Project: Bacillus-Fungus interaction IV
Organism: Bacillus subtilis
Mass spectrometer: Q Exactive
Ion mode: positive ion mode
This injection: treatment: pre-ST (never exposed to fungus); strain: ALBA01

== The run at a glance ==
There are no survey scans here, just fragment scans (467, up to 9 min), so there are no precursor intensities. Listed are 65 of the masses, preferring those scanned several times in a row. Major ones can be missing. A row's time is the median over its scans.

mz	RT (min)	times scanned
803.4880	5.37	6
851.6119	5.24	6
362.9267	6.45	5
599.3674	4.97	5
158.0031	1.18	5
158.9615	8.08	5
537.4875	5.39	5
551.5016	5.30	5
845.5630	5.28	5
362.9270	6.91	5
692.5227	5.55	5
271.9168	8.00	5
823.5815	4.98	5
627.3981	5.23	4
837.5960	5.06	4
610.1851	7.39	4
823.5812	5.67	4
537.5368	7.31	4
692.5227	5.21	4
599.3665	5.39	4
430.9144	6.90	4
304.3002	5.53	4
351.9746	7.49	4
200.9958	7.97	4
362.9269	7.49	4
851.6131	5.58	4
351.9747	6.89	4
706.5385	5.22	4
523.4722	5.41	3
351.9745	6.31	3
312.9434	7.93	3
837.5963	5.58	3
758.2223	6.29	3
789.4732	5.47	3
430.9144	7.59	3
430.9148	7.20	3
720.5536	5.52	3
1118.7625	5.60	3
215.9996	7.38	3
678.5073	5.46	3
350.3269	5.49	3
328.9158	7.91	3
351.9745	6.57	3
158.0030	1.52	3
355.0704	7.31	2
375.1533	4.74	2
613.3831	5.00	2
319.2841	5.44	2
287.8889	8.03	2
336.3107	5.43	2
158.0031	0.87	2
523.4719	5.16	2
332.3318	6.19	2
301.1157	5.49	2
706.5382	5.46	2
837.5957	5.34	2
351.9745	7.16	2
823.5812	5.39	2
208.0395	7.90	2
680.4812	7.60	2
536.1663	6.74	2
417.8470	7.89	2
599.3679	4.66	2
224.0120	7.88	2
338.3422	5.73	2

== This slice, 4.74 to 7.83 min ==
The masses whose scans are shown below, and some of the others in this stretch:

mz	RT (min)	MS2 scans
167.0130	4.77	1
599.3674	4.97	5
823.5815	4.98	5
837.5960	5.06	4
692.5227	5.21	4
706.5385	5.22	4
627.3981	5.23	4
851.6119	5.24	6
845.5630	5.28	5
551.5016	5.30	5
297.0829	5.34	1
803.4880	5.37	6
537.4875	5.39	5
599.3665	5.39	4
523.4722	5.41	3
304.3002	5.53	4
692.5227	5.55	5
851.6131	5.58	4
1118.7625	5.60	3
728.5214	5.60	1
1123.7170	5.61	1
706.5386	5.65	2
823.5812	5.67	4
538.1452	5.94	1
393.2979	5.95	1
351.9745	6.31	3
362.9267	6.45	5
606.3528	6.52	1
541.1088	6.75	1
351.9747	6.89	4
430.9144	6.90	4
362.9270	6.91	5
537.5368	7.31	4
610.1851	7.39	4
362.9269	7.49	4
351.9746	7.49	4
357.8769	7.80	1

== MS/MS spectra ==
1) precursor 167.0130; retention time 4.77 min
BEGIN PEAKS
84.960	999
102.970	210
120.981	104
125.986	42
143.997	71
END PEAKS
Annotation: Likely inorganic or metal-containing ion.

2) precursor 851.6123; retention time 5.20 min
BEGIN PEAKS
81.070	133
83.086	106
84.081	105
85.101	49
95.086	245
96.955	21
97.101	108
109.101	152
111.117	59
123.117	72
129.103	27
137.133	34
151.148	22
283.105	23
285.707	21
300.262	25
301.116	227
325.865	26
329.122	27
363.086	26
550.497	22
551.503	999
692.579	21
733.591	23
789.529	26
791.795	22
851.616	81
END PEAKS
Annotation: C44H88N2O11P+; most likely C44H87N2O11P as [M+H]+. No structure assigned.
Peak formulas, by exact mass:
851.616: C44H88N2O11P+ precursor
551.503: C35H67O4+
301.116: C9H22N2O7P+
123.117: C9H15+
111.117: C8H15+
109.101: C8H13+
97.101: C7H13+
95.086: C7H11+
85.101: C6H13+
84.081: C5H10N+
83.086: C6H11+
81.070: C6H9+
Possible structures for C44H87N2O11P [M+H]+ (probability):
CCC(C)CCCCCCCCCCCCC(=O)OCC(COP(=O)(O)OCC(O)COC(=O)C(N)CCCCN)OC(=O)CCCCCCCCCCC(C)CC: 29%
CCCCCCCCCCCCCCCC(=O)OCC(COP(=O)(O)OCC(O)COC(=O)C(N)CCCCN)OC(=O)CCCCCCCCCCCCCCC: 17%
CCCCCCCCCCCCCCCCC(=O)OCC(COP(=O)(O)OCC(O)COC(=O)C(N)CCCCN)OC(=O)CCCCCCCCCCCCCC: 13%
other: 41%

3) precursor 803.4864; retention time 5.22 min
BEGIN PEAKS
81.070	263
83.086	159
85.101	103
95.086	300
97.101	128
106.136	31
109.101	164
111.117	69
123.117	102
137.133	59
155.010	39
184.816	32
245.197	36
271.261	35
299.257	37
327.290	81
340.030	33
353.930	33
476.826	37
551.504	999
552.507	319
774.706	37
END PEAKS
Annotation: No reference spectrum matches. Formula: undetermined. Fragments with one fitting formula: 137.133 C10H17+, 123.117 C9H15+, 111.117 C8H15+, 109.101 C8H13+, 97.101 C7H13+, 95.086 C7H11+, 85.101 C6H13+, 83.086 C6H11+, 81.070 C6H9+.

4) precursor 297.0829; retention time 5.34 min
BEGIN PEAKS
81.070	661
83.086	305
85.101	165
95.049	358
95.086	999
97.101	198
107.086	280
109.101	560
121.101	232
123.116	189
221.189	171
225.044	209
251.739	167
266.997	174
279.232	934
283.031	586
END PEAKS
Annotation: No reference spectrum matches. Formula: undetermined. Fragments with one fitting formula: 107.086 C8H11+, 95.086 C7H11+, 95.049 C6H7O+, 85.101 C6H13+, 83.086 C6H11+, 81.070 C6H9+.

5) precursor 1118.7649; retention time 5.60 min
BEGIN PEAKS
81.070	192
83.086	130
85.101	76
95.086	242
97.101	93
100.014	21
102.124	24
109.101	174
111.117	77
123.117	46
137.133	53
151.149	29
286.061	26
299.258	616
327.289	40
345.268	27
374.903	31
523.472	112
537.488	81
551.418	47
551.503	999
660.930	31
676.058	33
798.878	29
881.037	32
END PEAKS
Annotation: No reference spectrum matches. Formula: undetermined. Fragments with one fitting formula: 137.133 C10H17+, 111.117 C8H15+, 109.101 C8H13+, 97.101 C7H13+, 95.086 C7H11+, 85.101 C6H13+, 83.086 C6H11+, 81.070 C6H9+.

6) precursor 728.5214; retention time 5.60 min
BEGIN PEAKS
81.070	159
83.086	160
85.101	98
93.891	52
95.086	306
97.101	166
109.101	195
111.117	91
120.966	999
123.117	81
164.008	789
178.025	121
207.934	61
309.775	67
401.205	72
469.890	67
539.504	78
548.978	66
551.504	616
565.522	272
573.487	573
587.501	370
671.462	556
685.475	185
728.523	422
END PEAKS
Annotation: Composition C38H76NNaO8P+; not identified further.
Peak formulas, by exact mass:
728.523: C38H76NNaO8P+ precursor
671.462: C35H69NaO8P+ (loss of C3H7N)
587.501: C36H68NaO4+
565.522: C36H69O4+
539.504: C34H67O4+
401.205: C18H35NaO6P+
178.025: C3H10NNaO4P+
164.008: C2H8NNaO4P+
123.117: C9H15+
111.117: C8H15+
109.101: C8H13+
97.101: C7H13+
95.086: C7H11+
85.101: C6H13+
83.086: C6H11+
81.070: C6H9+

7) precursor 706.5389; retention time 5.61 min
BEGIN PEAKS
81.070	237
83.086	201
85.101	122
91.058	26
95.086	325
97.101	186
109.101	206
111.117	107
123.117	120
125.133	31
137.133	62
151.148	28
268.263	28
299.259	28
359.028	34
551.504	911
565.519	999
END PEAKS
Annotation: PE 33:0, C38H76NO8P, [M+H]+; phosphatidylethanolamine by its class-specific fragments.
Peak formulas, by exact mass:
565.519: C36H69O4+
551.504: C35H67O4+
137.133: C10H17+
123.117: C9H15+
111.117: C8H15+
109.101: C8H13+
97.101: C7H13+
95.086: C7H11+
85.101: C6H13+
83.086: C6H11+
81.070: C6H9+

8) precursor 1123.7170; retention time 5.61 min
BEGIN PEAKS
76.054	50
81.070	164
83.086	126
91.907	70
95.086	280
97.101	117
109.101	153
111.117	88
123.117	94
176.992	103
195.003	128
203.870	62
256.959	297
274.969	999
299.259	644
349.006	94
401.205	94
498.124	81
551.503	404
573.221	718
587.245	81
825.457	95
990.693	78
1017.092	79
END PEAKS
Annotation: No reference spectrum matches. Formula: undetermined. Fragments with one fitting formula: 123.117 C9H15+, 111.117 C8H15+, 109.101 C8H13+, 97.101 C7H13+, 95.086 C7H11+, 83.086 C6H11+, 81.070 C6H9+.

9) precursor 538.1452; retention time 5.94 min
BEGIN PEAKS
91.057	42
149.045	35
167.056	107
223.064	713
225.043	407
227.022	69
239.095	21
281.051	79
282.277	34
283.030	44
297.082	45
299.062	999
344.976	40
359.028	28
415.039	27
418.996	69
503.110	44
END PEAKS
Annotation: Likely siloxane background ion.

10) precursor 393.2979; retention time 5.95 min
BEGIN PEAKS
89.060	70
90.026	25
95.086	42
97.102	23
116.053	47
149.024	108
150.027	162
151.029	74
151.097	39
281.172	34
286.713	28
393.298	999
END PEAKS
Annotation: Composition C22H42NaO4+; not identified further.

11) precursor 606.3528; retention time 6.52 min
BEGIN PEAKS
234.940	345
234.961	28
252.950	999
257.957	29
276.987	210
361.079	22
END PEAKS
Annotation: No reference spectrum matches. Ranked ion formulas (unconfirmed): C28H53N3O9P+, score 0.18.

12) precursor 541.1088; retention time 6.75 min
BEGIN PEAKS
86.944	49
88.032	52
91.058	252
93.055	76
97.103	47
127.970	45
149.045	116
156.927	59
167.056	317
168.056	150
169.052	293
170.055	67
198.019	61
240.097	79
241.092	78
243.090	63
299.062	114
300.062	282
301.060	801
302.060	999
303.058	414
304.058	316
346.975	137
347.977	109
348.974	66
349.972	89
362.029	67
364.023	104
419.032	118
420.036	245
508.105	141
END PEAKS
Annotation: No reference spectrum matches. Formula: undetermined. Fragments with one fitting formula: 168.056 C10H6N3+, 93.055 C3H9O3+.

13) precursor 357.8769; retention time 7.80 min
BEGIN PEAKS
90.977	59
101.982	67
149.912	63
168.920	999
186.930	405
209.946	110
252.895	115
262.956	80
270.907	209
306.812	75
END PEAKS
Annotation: Likely inorganic or metal-containing ion.

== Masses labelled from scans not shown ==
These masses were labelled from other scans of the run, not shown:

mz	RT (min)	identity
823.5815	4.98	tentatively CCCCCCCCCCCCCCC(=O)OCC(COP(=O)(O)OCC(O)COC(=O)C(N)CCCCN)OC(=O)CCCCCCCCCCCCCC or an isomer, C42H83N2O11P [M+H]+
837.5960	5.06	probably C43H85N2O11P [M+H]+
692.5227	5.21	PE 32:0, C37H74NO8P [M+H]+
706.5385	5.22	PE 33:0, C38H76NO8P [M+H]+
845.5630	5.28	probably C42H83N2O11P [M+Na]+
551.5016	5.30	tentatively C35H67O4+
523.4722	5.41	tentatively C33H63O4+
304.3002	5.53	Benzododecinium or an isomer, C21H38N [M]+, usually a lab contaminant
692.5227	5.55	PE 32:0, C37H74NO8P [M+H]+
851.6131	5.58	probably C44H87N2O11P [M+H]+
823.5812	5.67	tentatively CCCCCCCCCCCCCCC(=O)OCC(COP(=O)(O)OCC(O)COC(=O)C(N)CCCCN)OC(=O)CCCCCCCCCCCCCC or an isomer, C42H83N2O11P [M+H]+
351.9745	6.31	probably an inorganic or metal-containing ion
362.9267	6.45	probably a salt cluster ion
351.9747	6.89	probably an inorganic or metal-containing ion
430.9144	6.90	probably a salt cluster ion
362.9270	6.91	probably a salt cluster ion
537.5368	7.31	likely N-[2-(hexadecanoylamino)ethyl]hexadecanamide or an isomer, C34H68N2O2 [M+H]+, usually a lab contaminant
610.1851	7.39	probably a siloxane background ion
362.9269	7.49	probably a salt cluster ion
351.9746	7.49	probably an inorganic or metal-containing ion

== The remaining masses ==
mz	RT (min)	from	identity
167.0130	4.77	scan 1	probably an inorganic or metal-containing ion
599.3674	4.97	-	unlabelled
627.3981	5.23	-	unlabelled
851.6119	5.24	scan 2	probably C44H87N2O11P [M+H]+
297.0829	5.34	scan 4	unlabelled
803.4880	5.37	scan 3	unlabelled
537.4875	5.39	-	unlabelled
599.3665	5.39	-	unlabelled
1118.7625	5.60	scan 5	unlabelled
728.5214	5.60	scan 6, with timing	probably [M+Na]+ of the molecule that gives 706.5386 (PE 33:0)
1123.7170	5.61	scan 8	unlabelled
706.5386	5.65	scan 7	PE 33:0, C38H76NO8P [M+H]+
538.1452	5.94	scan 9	probably a siloxane background ion
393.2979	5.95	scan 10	probably C22H42NaO4+
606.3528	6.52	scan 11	unlabelled
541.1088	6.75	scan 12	unlabelled
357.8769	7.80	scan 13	probably an inorganic or metal-containing ion

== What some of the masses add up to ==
- At 5.65 min, 2 masses probably come from one molecule, PE 33:0 (C38H76NO8P): 706.5386 [M+H]+ and 728.5214 [M+Na]+.